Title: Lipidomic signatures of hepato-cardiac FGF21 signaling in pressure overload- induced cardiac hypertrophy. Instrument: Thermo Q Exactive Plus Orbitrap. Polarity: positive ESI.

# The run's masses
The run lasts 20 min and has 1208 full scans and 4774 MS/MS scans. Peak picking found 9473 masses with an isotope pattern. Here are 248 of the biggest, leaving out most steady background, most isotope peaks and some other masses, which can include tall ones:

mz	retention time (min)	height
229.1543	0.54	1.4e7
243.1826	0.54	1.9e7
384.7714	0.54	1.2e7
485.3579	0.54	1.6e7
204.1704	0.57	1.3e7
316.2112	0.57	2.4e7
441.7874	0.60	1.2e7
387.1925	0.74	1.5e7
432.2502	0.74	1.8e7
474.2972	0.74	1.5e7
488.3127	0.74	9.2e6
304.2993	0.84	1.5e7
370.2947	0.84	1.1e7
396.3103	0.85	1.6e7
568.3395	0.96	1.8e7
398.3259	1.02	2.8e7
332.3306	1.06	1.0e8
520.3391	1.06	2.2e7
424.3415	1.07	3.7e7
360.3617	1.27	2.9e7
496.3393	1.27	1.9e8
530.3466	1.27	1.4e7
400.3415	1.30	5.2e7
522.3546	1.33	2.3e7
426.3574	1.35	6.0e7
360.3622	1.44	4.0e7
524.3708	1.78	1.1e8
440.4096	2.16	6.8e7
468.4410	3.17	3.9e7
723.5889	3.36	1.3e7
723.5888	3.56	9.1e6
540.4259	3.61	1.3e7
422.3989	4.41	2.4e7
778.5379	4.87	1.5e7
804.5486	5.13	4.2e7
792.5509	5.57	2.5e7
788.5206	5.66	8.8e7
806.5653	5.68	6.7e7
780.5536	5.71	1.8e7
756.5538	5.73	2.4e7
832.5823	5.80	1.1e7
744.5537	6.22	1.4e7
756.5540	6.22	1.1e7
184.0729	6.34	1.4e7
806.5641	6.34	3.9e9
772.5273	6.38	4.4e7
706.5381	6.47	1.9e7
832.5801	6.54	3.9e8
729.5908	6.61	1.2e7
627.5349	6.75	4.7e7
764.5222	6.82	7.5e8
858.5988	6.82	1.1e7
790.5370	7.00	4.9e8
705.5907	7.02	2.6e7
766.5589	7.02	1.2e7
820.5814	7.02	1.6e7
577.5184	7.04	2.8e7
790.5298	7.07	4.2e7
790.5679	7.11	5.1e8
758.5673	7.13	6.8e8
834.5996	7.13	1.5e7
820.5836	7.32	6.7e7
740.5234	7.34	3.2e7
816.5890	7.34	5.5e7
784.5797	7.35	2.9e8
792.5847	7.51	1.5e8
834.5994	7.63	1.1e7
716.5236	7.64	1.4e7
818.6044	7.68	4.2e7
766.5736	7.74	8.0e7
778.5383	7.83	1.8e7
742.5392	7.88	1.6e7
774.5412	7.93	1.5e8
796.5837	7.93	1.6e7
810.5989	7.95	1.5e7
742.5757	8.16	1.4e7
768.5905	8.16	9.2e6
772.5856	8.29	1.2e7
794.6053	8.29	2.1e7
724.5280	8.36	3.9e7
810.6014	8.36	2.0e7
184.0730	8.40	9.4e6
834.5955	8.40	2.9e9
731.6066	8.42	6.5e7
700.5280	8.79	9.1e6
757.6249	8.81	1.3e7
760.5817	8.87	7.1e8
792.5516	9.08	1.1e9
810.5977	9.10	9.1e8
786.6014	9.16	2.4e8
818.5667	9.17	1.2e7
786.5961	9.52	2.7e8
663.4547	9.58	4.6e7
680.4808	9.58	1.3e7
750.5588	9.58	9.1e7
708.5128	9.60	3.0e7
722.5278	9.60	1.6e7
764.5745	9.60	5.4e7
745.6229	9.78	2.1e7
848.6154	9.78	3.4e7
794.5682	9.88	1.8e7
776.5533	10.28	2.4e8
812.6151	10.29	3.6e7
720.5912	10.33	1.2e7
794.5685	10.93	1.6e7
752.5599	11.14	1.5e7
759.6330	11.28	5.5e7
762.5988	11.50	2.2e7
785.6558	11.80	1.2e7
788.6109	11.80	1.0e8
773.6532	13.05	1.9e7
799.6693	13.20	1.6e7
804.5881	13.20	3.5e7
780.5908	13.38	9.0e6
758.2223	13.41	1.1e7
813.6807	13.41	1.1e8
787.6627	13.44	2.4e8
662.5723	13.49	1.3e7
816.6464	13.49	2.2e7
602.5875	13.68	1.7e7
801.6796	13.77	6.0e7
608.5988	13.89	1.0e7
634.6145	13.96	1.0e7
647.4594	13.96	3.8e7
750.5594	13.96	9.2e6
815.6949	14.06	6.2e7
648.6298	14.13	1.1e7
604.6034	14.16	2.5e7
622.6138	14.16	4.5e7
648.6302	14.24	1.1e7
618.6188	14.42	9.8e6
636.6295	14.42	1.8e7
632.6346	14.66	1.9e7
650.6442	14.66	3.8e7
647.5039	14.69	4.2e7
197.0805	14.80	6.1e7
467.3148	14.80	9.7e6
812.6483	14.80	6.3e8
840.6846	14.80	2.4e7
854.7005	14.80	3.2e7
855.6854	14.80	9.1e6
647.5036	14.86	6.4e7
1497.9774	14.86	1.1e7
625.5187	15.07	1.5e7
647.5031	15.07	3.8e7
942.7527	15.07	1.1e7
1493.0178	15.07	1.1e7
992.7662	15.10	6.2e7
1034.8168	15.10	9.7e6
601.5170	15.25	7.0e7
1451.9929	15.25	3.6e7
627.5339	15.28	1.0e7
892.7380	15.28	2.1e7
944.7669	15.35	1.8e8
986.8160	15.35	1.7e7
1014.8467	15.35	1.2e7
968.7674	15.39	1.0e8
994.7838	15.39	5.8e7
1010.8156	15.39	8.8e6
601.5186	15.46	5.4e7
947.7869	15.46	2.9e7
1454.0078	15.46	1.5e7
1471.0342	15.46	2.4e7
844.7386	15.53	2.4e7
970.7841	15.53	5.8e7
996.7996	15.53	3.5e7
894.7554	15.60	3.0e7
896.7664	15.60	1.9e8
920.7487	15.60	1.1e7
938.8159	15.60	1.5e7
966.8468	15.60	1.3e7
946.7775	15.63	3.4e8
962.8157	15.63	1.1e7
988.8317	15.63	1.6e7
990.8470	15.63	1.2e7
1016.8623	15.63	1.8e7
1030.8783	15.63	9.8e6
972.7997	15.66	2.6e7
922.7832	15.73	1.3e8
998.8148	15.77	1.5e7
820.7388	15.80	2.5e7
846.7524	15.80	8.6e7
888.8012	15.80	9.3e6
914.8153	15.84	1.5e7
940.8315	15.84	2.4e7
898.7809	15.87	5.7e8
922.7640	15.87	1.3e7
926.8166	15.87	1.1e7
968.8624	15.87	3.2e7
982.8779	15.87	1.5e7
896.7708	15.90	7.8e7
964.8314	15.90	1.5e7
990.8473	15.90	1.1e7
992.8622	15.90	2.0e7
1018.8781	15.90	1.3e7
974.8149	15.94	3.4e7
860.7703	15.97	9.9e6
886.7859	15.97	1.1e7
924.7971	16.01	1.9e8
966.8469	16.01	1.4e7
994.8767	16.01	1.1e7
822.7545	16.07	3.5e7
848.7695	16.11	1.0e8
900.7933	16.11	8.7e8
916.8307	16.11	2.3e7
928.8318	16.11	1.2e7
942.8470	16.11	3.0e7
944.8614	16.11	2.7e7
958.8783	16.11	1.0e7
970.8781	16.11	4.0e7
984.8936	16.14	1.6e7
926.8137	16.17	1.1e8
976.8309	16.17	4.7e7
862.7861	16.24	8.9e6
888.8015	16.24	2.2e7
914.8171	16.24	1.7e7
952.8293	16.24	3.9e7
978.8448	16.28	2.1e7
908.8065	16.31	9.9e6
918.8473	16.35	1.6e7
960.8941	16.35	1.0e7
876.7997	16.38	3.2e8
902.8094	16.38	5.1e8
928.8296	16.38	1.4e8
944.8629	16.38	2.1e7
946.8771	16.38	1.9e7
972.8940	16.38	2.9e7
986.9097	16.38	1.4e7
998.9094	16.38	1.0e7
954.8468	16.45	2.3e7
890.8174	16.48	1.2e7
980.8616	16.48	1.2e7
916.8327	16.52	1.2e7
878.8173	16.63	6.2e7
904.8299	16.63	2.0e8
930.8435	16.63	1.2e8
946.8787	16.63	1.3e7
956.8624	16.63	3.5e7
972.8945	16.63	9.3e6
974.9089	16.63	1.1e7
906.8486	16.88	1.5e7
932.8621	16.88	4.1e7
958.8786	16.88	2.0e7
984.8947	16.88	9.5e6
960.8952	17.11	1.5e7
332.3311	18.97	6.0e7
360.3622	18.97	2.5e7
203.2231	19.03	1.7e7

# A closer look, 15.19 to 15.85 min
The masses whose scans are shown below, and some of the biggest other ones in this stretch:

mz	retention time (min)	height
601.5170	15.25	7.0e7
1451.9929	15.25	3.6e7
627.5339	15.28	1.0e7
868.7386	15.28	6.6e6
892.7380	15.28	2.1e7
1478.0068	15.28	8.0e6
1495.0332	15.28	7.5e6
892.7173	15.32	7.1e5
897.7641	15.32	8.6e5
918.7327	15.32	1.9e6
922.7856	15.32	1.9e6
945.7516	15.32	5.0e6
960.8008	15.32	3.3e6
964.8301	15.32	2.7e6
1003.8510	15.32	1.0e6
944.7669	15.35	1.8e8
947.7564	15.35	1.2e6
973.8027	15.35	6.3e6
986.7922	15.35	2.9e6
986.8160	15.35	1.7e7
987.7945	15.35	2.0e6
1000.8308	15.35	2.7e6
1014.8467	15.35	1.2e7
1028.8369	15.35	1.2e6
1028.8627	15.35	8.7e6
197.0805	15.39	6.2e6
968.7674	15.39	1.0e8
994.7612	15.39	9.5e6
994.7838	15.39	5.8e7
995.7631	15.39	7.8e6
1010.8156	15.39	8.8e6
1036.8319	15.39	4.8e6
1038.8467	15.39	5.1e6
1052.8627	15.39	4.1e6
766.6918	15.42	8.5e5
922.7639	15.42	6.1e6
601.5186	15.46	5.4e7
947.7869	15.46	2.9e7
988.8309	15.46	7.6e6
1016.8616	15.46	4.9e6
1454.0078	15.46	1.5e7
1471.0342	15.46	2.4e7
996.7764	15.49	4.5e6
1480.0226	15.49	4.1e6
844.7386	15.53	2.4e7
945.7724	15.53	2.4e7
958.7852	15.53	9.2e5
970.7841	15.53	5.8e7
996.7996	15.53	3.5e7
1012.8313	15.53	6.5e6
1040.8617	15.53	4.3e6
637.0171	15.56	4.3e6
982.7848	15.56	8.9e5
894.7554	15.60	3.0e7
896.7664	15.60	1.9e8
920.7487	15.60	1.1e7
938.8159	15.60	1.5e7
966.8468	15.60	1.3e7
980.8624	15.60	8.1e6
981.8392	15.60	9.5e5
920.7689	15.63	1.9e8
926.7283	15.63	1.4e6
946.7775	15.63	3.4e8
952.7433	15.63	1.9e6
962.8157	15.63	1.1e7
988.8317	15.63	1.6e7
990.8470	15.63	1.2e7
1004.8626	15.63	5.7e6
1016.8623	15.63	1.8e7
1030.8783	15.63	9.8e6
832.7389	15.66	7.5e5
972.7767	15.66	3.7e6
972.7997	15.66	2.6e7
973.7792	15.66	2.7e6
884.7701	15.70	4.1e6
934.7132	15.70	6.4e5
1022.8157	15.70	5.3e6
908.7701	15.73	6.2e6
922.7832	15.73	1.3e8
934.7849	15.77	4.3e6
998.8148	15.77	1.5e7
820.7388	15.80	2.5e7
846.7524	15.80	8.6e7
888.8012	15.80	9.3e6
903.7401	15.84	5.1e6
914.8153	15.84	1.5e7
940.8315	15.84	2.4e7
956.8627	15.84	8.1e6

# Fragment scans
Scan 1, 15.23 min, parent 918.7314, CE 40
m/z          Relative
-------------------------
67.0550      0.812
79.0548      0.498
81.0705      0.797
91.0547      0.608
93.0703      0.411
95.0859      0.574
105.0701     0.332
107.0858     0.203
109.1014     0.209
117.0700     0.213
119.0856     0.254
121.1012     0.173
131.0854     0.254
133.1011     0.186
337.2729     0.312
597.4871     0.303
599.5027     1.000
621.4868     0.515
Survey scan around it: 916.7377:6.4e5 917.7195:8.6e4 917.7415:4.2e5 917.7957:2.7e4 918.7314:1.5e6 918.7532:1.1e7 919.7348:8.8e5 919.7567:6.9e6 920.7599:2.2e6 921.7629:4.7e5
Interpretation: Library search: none. No confident formula. Small ions: 133.1011 C10H13+, 131.0854 C10H11+, 121.1012 C9H13+, 119.0856 C9H11+, 117.0700 C9H9+, 109.1014 C8H13+, 107.0858 C8H11+, 105.0701 C8H9+, 95.0859 C7H11+, 93.0703 C7H9+, 91.0547 C7H7+, 81.0705 C6H9+, 79.0548 C6H7+, 67.0550 C5H7+. Possible markers: 91.0547 (benzyl or tropylium). The spectrum may be mixed.

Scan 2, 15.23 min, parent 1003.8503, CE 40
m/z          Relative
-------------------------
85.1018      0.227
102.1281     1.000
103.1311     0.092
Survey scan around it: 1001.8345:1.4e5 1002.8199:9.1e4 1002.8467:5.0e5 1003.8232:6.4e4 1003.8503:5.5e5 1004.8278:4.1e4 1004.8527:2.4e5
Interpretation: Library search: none. No confident formula. Small ions: 102.1281 C6H16N+, 85.1018 C6H13+.

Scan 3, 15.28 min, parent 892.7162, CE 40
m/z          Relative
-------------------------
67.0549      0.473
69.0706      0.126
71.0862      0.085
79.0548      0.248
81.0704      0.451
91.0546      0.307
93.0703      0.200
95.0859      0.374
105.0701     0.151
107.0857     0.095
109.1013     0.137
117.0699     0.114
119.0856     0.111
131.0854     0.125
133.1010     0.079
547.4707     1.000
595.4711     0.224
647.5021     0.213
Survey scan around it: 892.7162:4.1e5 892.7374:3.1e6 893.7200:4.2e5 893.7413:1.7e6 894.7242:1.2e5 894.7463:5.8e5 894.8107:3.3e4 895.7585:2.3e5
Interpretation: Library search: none. No confident formula. Small ions: 133.1010 C10H13+, 131.0854 C10H11+, 119.0856 C9H11+, 117.0699 C9H9+, 109.1013 C8H13+, 107.0857 C8H11+, 105.0701 C8H9+, 95.0859 C7H11+, 93.0703 C7H9+, 91.0546 C7H7+, 81.0704 C6H9+, 79.0548 C6H7+, 71.0862 C5H11+, 69.0706 C5H9+, 67.0549 C5H7+. Possible markers: 91.0546 (benzyl or tropylium). The spectrum may be mixed.

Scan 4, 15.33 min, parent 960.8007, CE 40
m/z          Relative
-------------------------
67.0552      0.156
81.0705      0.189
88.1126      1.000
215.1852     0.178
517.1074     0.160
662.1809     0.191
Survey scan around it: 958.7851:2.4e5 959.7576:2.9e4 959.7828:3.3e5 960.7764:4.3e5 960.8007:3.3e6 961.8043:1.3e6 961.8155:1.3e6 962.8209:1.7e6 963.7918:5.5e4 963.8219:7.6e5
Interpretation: Ion formula probably C62H106NO6+.
Peaks: 67.0552 = C5H7+ | 81.0705 = C6H9+

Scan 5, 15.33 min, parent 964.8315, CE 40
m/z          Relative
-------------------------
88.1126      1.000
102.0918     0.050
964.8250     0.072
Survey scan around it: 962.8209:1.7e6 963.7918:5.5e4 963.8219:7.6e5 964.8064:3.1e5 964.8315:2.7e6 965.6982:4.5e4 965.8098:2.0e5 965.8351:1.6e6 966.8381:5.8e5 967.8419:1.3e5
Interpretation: Ion formula probably C62H110NO6+. A better scan would help confirm this.
Peaks: 88.1126 = C5H14N+ | 102.0918 = C5H12NO+ | 964.8250 = precursor

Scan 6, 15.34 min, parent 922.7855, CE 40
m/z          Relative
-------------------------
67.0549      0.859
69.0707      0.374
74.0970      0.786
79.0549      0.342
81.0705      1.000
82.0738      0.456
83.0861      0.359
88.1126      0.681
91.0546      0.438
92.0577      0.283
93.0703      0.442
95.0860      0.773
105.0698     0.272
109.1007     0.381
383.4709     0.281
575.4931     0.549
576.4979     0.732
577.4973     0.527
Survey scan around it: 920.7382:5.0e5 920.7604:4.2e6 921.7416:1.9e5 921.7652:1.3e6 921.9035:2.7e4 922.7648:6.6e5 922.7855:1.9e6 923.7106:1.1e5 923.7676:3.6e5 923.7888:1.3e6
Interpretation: Ion formula probably C59H104NO6+.
Peaks: 67.0549 = C5H7+ | 69.0707 = C5H9+ | 79.0549 = C6H7+ | 81.0705 = C6H9+ | 83.0861 = C6H11+ | 91.0546 = C7H7+ | 93.0703 = C7H9+ | 95.0860 = C7H11+ | 105.0698 = C8H9+ | 109.1007 = C8H13+ | 575.4931 = C36H65NO4+• | 576.4979 = C36H66NO4+ | 577.4973 = C40H65O2+

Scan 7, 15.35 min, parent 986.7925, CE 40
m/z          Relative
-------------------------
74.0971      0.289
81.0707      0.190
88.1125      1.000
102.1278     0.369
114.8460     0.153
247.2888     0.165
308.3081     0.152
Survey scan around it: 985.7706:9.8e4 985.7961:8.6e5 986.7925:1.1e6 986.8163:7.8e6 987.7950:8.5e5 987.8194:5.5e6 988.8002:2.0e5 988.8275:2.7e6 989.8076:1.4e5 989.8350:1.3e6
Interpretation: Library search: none. No confident formula. Small ions: 102.1278 C6H16N+, 88.1125 C5H14N+, 81.0707 C6H9+, 74.0971 C4H12N+. The spectrum may be mixed.

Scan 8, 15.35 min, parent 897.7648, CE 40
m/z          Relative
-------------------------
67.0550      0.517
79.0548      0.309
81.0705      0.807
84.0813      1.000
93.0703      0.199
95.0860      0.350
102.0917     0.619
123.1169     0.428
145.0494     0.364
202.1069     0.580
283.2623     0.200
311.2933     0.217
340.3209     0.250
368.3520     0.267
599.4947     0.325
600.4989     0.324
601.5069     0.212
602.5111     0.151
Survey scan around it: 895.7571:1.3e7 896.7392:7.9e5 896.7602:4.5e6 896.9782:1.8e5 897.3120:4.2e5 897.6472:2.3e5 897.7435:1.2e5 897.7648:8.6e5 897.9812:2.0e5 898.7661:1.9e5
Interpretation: Composition C56H101N2O6+; not identified further. This ion alone may not settle the call.
Peaks: 67.0550 = C5H7+ | 79.0548 = C6H7+ | 81.0705 = C6H9+ | 84.0813 = C5H10N+ | 93.0703 = C7H9+ | 95.0860 = C7H11+ | 102.0917 = C5H12NO+ | 123.1169 = C9H15+ | 145.0494 = C6H9O4+ | 202.1069 = C9H16NO4+ | 340.3209 = C21H42NO2+ | 368.3520 = C23H46NO2+ | 599.4947 = C38H65NO4+• | 600.4989 = C38H66NO4+ | 601.5069 = C38H67NO4+•

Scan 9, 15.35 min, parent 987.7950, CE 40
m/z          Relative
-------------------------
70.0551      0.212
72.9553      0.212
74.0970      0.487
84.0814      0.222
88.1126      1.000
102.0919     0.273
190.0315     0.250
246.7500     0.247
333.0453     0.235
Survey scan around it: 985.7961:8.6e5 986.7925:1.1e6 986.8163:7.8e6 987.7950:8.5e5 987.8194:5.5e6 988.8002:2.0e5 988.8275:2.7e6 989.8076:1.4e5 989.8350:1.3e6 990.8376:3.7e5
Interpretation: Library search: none. No confident formula. Small ions: 102.0919 C5H12NO+, 88.1126 C5H14N+, 84.0814 C5H10N+, 74.0970 C4H12N+. Possible markers: 84.0814 (lysine or pipecolate immonium). The spectrum may be mixed.

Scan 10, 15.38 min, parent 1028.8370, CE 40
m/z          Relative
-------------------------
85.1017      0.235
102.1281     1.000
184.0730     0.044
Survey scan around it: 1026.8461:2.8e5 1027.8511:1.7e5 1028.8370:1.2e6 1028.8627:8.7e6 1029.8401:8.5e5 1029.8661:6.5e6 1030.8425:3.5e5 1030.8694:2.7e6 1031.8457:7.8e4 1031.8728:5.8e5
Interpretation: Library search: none. No confident formula. Small ions: 102.1281 C6H16N+, 85.1017 C6H13+. The spectrum may be mixed.

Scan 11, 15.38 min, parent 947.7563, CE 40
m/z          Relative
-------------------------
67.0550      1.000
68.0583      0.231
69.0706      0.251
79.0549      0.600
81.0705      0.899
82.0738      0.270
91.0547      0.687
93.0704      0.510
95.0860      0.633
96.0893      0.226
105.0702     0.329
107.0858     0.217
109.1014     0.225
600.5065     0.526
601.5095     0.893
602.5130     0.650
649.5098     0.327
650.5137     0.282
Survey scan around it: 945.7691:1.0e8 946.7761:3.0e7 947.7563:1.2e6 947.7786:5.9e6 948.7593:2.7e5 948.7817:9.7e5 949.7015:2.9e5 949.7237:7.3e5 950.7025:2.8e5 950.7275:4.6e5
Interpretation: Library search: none. No confident formula. Small ions: 109.1014 C8H13+, 107.0858 C8H11+, 105.0702 C8H9+, 95.0860 C7H11+, 93.0704 C7H9+, 91.0547 C7H7+, 81.0705 C6H9+, 79.0549 C6H7+, 69.0706 C5H9+, 67.0550 C5H7+. Possible markers: 91.0547 (benzyl or tropylium). The spectrum may be mixed.

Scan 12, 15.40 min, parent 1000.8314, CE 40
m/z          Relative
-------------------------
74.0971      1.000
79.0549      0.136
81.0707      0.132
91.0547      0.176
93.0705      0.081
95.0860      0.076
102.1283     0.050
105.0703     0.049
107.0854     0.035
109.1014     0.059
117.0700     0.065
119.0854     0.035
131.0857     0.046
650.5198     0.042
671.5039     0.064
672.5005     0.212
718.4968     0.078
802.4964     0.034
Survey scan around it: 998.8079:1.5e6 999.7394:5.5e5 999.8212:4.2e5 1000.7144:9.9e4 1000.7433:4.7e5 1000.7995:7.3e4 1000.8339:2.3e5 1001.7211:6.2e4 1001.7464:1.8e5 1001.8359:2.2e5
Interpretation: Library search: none. No confident formula. Small ions: 117.0700 C9H9+, 109.1014 C8H13+, 95.0860 C7H11+, 93.0705 C7H9+, 91.0547 C7H7+, 81.0707 C6H9+, 79.0549 C6H7+, 74.0971 C4H12N+. Possible markers: 91.0547 (benzyl or tropylium). The spectrum may be mixed.

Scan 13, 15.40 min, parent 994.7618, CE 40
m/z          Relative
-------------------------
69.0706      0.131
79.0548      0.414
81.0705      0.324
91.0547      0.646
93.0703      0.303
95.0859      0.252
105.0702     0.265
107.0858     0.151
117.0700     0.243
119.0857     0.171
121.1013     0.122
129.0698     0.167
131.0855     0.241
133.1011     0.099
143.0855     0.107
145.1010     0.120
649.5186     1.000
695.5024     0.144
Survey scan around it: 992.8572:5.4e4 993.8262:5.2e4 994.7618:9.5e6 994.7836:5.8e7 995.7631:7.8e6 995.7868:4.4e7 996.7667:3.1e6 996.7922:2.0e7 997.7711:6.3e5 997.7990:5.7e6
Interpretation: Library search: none. No confident formula. Small ions: 145.1010 C11H13+, 143.0855 C11H11+, 133.1011 C10H13+, 131.0855 C10H11+, 129.0698 C10H9+, 121.1013 C9H13+, 119.0857 C9H11+, 117.0700 C9H9+, 107.0858 C8H11+, 105.0702 C8H9+, 95.0859 C7H11+, 93.0703 C7H9+, 91.0547 C7H7+, 81.0705 C6H9+, 79.0548 C6H7+, 69.0706 C5H9+. Possible markers: 91.0547 (benzyl or tropylium). The spectrum may be mixed.

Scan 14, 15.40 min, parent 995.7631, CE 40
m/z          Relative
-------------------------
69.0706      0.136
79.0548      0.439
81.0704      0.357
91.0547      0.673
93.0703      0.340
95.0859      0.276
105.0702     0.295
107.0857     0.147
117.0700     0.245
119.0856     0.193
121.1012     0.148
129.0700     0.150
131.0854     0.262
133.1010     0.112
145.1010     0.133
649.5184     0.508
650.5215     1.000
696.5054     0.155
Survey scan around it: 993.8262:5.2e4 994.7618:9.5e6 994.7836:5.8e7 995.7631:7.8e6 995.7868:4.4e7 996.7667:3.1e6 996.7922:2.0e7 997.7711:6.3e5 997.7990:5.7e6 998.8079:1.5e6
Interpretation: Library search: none. No confident formula. Small ions: 145.1010 C11H13+, 133.1010 C10H13+, 131.0854 C10H11+, 129.0700 C10H9+, 121.1012 C9H13+, 119.0856 C9H11+, 117.0700 C9H9+, 107.0857 C8H11+, 105.0702 C8H9+, 95.0859 C7H11+, 93.0703 C7H9+, 91.0547 C7H7+, 81.0704 C6H9+, 79.0548 C6H7+, 69.0706 C5H9+. Possible markers: 91.0547 (benzyl or tropylium). The spectrum may be mixed.

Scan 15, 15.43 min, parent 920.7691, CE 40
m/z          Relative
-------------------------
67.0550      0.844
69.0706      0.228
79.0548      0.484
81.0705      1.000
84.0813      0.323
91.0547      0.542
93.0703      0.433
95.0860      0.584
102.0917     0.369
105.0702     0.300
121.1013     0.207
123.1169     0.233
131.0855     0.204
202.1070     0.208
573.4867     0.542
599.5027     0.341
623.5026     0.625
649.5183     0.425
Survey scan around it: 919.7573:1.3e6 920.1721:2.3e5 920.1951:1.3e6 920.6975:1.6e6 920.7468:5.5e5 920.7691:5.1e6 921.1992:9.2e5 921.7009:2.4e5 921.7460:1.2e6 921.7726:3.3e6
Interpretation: Composition C59H102NO6+; not identified further.
Peaks: 67.0550 = C5H7+ | 69.0706 = C5H9+ | 79.0548 = C6H7+ | 81.0705 = C6H9+ | 91.0547 = C7H7+ | 93.0703 = C7H9+ | 95.0860 = C7H11+ | 105.0702 = C8H9+ | 121.1013 = C9H13+ | 123.1169 = C9H15+ | 131.0855 = C10H11+ | 202.1070 = C9H16NO4+ | 573.4867 = C37H65O4+ | 599.5027 = C39H67O4+ | 623.5026 = C41H67O4+ | 649.5183 = C43H69O4+

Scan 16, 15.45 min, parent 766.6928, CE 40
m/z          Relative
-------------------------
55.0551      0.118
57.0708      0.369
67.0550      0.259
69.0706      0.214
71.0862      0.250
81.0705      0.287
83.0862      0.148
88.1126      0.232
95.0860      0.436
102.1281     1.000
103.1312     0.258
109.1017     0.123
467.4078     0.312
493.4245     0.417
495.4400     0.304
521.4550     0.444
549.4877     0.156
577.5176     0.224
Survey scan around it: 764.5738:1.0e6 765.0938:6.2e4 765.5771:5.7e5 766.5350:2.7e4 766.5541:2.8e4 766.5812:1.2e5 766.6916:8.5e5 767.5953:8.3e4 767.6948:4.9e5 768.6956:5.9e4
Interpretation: Composition C47H92NO6+; not identified further.
Peaks: 55.0551 = C4H7+ | 57.0708 = C4H9+ | 67.0550 = C5H7+ | 69.0706 = C5H9+ | 71.0862 = C5H11+ | 81.0705 = C6H9+ | 83.0862 = C6H11+ | 95.0860 = C7H11+ | 109.1017 = C8H13+ | 493.4245 = C31H57O4+ | 495.4400 = C31H59O4+ | 549.4877 = C35H65O4+ | 577.5176 = C37H69O4+

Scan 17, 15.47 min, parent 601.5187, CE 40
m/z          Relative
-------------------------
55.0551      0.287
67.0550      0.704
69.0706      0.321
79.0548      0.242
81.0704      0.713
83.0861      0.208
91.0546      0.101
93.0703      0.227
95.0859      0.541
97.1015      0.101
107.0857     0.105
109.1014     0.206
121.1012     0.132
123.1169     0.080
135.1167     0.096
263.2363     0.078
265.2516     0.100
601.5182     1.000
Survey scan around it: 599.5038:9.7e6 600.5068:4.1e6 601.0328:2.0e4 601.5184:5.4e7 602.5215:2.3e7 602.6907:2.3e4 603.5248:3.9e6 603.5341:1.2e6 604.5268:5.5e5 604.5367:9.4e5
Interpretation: Composition C39H69O4+; not identified further.
Peaks: 55.0551 = C4H7+ | 67.0550 = C5H7+ | 69.0706 = C5H9+ | 79.0548 = C6H7+ | 81.0704 = C6H9+ | 83.0861 = C6H11+ | 91.0546 = C7H7+ | 93.0703 = C7H9+ | 95.0859 = C7H11+ | 97.1015 = C7H13+ | 107.0857 = C8H11+ | 109.1014 = C8H13+ | 121.1012 = C9H13+ | 123.1169 = C9H15+ | 135.1167 = C10H15+ | 601.5182 = precursor

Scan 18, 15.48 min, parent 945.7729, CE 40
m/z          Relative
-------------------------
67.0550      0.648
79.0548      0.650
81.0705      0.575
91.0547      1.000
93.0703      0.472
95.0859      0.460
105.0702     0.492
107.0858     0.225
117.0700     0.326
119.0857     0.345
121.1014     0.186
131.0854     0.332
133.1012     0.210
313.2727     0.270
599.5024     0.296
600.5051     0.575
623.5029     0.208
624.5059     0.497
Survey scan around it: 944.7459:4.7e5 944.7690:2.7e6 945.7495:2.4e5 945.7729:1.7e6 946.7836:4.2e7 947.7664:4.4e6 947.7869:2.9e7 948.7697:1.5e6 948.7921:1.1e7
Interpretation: Ion formula probably C61H102NO6+.

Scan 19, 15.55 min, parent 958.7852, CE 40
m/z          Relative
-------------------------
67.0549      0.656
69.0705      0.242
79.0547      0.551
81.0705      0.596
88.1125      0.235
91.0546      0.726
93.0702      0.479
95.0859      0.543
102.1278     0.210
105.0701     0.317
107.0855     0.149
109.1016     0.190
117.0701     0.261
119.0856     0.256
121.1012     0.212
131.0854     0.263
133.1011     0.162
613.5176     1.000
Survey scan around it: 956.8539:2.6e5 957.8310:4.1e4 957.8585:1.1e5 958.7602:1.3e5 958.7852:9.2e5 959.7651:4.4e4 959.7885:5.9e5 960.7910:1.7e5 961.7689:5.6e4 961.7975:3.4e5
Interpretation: Composition C62H104NO6+; not identified further.
Peaks: 67.0549 = C5H7+ | 69.0705 = C5H9+ | 79.0547 = C6H7+ | 81.0705 = C6H9+ | 91.0546 = C7H7+ | 93.0702 = C7H9+ | 95.0859 = C7H11+ | 105.0701 = C8H9+ | 107.0855 = C8H11+ | 109.1016 = C8H13+ | 117.0701 = C9H9+ | 119.0856 = C9H11+ | 121.1012 = C9H13+ | 131.0854 = C10H11+ | 133.1011 = C10H13+ | 613.5176 = C40H69O4+

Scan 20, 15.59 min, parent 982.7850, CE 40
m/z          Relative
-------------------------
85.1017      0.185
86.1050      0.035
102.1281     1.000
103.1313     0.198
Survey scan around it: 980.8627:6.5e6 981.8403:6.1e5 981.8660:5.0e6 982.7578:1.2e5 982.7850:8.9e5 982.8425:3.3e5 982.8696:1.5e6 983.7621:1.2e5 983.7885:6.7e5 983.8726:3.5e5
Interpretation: Composition C64H104NO6+; not identified further.
Peaks: 85.1017 = C6H13+

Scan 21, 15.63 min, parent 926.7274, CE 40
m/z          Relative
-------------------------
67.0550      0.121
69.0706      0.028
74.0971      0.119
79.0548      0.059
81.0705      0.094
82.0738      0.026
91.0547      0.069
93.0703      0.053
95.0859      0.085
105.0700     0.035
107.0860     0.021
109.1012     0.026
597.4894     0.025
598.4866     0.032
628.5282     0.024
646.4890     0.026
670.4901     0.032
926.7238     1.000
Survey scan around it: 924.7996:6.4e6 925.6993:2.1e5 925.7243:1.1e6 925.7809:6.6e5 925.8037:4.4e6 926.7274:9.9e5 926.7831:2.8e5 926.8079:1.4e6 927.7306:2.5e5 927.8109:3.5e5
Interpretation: Ion formula probably C59H98NaO6+. The spectrum may be mixed.

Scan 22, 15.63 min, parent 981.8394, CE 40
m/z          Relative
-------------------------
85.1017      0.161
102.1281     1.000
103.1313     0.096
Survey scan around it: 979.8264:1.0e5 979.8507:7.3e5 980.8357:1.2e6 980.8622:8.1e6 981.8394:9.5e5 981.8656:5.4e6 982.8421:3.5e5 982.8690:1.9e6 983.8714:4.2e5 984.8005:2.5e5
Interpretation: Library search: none. No confident formula. Small ions: 102.1281 C6H16N+, 85.1017 C6H13+. The spectrum may be mixed.

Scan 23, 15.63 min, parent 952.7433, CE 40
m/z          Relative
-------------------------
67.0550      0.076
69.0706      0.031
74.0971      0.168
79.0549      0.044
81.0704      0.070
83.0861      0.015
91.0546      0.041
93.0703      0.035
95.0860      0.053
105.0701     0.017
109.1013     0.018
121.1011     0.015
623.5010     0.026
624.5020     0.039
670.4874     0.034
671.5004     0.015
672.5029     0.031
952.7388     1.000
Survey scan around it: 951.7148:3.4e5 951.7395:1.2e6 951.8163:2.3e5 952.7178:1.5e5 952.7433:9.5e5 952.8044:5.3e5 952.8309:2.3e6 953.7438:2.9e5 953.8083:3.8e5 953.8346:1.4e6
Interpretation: Ion formula probably C61H100NaO6+. What was isolated is the M+1 isotope of that ion. The spectrum may be mixed.

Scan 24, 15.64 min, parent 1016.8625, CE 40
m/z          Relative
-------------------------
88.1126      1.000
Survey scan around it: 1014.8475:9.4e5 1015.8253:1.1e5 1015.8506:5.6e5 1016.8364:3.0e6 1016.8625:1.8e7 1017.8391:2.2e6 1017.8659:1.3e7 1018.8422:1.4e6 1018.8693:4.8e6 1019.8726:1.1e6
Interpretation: Ion formula probably C66H114NO6+. A better scan would help confirm this.

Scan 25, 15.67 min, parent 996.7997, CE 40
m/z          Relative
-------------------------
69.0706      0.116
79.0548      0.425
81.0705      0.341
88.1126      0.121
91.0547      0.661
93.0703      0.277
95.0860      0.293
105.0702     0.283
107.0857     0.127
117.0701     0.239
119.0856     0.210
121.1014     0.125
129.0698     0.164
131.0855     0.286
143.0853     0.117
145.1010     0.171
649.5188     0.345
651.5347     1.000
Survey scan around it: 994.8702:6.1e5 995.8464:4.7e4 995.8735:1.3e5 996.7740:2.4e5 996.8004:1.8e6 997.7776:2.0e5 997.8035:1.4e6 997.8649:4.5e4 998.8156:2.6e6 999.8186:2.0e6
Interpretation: Ion formula probably C65H106NO6+.
Peaks: 69.0706 = C5H9+ | 79.0548 = C6H7+ | 81.0705 = C6H9+ | 91.0547 = C7H7+ | 93.0703 = C7H9+ | 95.0860 = C7H11+ | 105.0702 = C8H9+ | 107.0857 = C8H11+ | 117.0701 = C9H9+ | 119.0856 = C9H11+ | 121.1014 = C9H13+ | 129.0698 = C10H9+ | 131.0855 = C10H11+ | 143.0853 = C11H11+ | 145.1010 = C11H13+ | 649.5188 = C43H69O4+ | 651.5347 = C43H71O4+

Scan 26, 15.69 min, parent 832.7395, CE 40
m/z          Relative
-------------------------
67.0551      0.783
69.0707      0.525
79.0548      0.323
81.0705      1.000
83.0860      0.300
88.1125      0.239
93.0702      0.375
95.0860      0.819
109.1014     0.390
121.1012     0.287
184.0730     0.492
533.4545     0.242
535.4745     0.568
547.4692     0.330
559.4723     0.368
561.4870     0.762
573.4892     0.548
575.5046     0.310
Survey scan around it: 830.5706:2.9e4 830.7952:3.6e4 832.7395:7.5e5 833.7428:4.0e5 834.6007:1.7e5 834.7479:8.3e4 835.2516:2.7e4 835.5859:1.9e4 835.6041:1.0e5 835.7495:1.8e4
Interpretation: Precursor ion composition C52H98NO6+; no structure assigned.
Peaks: 67.0551 = C5H7+ | 69.0707 = C5H9+ | 79.0548 = C6H7+ | 81.0705 = C6H9+ | 83.0860 = C6H11+ | 88.1125 = C5H14N+ | 93.0702 = C7H9+ | 95.0860 = C7H11+ | 109.1014 = C8H13+ | 121.1012 = C9H13+ | 535.4745 = C34H63O4+ | 559.4723 = C36H63O4+ | 561.4870 = C36H65O4+ | 573.4892 = C37H65O4+ | 575.5046 = C37H67O4+

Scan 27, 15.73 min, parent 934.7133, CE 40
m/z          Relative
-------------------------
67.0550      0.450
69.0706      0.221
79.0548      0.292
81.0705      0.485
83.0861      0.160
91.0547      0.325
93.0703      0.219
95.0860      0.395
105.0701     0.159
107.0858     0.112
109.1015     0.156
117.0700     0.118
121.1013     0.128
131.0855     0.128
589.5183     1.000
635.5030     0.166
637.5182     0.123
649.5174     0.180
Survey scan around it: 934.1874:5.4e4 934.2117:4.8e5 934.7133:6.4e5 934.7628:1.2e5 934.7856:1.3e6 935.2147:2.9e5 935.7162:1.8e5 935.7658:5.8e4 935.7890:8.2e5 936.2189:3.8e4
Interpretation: Level 4: C51H100NO13+.
Peaks: 67.0550 = C5H7+ | 69.0706 = C5H9+ | 79.0548 = C6H7+ | 81.0705 = C6H9+ | 83.0861 = C6H11+ | 91.0547 = C7H7+ | 93.0703 = C7H9+ | 95.0860 = C7H11+ | 105.0701 = C8H9+ | 107.0858 = C8H11+ | 109.1015 = C8H13+ | 117.0700 = C9H9+ | 121.1013 = C9H13+ | 131.0855 = C10H11+

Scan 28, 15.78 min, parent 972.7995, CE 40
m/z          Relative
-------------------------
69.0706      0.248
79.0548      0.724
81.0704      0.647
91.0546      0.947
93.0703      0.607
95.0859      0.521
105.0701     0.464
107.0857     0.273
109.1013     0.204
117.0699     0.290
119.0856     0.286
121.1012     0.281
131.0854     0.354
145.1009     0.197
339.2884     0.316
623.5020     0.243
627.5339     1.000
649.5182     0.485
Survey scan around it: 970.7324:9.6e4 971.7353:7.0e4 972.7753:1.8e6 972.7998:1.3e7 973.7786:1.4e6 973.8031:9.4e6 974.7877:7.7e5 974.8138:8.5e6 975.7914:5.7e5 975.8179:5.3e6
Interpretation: Ion formula probably C63H106NO6+.
Peaks: 69.0706 = C5H9+ | 79.0548 = C6H7+ | 81.0704 = C6H9+ | 91.0546 = C7H7+ | 93.0703 = C7H9+ | 95.0859 = C7H11+ | 105.0701 = C8H9+ | 107.0857 = C8H11+ | 109.1013 = C8H13+ | 117.0699 = C9H9+ | 119.0856 = C9H11+ | 121.1012 = C9H13+ | 131.0854 = C10H11+ | 145.1009 = C11H13+ | 623.5020 = C41H67O4+ | 627.5339 = C41H71O4+ | 649.5182 = C43H69O4+

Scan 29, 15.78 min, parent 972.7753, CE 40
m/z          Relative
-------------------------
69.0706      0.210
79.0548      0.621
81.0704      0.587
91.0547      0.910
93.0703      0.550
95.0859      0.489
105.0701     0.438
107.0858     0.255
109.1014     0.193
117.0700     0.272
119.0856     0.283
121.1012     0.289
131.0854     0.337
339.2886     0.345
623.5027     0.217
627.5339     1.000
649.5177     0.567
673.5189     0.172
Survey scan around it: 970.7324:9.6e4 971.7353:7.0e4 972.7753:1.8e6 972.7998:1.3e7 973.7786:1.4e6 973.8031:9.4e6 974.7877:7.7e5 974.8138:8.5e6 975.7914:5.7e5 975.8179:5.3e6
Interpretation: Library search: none. No confident formula. Small ions: 131.0854 C10H11+, 121.1012 C9H13+, 119.0856 C9H11+, 117.0700 C9H9+, 109.1014 C8H13+, 107.0858 C8H11+, 105.0701 C8H9+, 95.0859 C7H11+, 93.0703 C7H9+, 91.0547 C7H7+, 81.0704 C6H9+, 79.0548 C6H7+, 69.0706 C5H9+. Possible markers: 91.0547 (benzyl or tropylium). The spectrum may be mixed.

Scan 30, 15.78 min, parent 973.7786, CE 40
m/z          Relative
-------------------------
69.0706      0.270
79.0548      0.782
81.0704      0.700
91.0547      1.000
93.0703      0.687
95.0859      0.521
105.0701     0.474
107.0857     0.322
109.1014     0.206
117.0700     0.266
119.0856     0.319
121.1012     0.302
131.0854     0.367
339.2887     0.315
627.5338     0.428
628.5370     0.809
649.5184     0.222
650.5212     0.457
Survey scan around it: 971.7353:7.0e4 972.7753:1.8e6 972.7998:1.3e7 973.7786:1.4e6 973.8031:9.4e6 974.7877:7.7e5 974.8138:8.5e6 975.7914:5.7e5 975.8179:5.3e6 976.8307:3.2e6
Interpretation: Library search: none. No confident formula. Small ions: 131.0854 C10H11+, 121.1012 C9H13+, 119.0856 C9H11+, 117.0700 C9H9+, 109.1014 C8H13+, 107.0857 C8H11+, 105.0701 C8H9+, 95.0859 C7H11+, 93.0703 C7H9+, 91.0547 C7H7+, 81.0704 C6H9+, 79.0548 C6H7+, 69.0706 C5H9+. Possible markers: 91.0547 (benzyl or tropylium). The spectrum may be mixed.

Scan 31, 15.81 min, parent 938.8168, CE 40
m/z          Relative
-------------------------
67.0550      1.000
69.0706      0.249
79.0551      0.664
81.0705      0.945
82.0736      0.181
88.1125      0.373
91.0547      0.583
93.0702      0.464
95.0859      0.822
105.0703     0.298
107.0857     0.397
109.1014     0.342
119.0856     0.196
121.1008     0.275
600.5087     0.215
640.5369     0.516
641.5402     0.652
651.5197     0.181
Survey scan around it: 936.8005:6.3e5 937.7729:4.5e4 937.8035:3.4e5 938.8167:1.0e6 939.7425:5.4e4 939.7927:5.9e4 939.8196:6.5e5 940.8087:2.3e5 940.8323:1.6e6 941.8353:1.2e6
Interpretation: Ion formula probably C58H109NNaO6+. This ion alone may not settle the call.
Peaks: 67.0550 = C5H7+ | 69.0706 = C5H9+ | 79.0551 = C6H7+ | 81.0705 = C6H9+ | 88.1125 = C5H14N+ | 91.0547 = C7H7+ | 93.0702 = C7H9+ | 95.0859 = C7H11+ | 105.0703 = C8H9+ | 107.0857 = C8H11+ | 109.1014 = C8H13+ | 119.0856 = C9H11+ | 121.1008 = C9H13+ | 641.5402 = C39H72NNaO4+•

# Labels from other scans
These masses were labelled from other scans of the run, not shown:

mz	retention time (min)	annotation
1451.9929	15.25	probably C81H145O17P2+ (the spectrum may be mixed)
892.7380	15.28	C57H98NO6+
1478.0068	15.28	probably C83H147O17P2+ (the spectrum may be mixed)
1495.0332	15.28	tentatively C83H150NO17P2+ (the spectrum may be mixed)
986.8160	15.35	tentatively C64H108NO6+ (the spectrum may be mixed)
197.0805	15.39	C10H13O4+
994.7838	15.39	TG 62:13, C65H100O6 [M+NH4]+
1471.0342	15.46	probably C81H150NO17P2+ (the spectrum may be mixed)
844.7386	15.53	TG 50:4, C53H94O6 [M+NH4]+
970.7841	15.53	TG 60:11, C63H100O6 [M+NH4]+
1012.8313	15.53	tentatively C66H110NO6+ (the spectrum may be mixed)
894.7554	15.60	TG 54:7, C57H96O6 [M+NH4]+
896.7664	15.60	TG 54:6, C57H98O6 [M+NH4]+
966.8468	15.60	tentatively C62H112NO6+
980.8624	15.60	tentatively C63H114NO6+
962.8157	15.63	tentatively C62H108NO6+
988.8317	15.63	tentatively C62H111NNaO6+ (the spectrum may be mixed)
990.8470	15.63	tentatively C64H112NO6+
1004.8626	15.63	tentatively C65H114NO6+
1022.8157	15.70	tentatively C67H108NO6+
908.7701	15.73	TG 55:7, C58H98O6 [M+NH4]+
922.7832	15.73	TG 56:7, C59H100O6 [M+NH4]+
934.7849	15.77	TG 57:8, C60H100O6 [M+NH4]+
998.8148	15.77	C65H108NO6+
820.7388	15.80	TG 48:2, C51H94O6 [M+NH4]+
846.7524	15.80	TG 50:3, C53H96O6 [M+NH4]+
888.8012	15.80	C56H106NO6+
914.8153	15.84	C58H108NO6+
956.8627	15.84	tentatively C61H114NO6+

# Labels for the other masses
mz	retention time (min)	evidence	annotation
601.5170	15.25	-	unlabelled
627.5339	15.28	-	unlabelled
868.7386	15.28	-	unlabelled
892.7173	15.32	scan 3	unlabelled
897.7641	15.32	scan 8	probably C56H101N2O6+
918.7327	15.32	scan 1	unlabelled
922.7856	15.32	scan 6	tentatively C59H104NO6+
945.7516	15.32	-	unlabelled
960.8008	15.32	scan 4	tentatively C62H106NO6+
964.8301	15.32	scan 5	tentatively C62H110NO6+
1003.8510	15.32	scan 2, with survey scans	probably an isotope peak of 1002.8456
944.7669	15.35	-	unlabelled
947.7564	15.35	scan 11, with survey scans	probably an isotope peak of 945.7516
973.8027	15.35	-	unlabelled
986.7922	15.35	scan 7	unlabelled
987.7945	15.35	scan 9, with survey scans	probably an isotope peak of 986.7922
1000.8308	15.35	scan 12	unlabelled
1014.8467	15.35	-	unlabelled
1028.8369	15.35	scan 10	unlabelled
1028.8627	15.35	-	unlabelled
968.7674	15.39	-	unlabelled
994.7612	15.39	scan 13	unlabelled
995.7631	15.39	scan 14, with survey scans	probably an isotope peak of 994.7612
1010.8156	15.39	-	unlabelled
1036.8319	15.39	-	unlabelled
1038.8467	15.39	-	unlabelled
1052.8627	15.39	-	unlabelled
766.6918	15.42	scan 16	C47H92NO6+
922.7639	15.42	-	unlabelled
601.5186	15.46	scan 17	C39H69O4+
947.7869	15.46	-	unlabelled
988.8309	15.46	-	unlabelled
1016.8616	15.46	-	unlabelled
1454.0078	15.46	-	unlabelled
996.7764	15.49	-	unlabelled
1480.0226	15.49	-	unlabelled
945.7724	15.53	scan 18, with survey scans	probably an isotope peak of 944.7690
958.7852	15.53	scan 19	C62H104NO6+
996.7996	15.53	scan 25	tentatively C65H106NO6+
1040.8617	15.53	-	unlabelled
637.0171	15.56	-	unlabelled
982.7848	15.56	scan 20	C64H104NO6+
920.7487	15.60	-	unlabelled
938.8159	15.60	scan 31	tentatively C58H109NNaO6+
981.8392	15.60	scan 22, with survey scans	probably an isotope peak of 980.8356
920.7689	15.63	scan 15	C59H102NO6+
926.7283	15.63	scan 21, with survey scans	probably an isotope peak of 925.7249
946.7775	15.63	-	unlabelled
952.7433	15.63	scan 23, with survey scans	probably an isotope peak of 951.7399
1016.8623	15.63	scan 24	tentatively C66H114NO6+
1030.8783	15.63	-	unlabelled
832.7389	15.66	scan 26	C52H98NO6+
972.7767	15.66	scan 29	unlabelled
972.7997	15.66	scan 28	tentatively C63H106NO6+
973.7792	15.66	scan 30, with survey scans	probably an isotope peak of 972.7767
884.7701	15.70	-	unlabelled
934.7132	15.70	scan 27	C51H100NO13+
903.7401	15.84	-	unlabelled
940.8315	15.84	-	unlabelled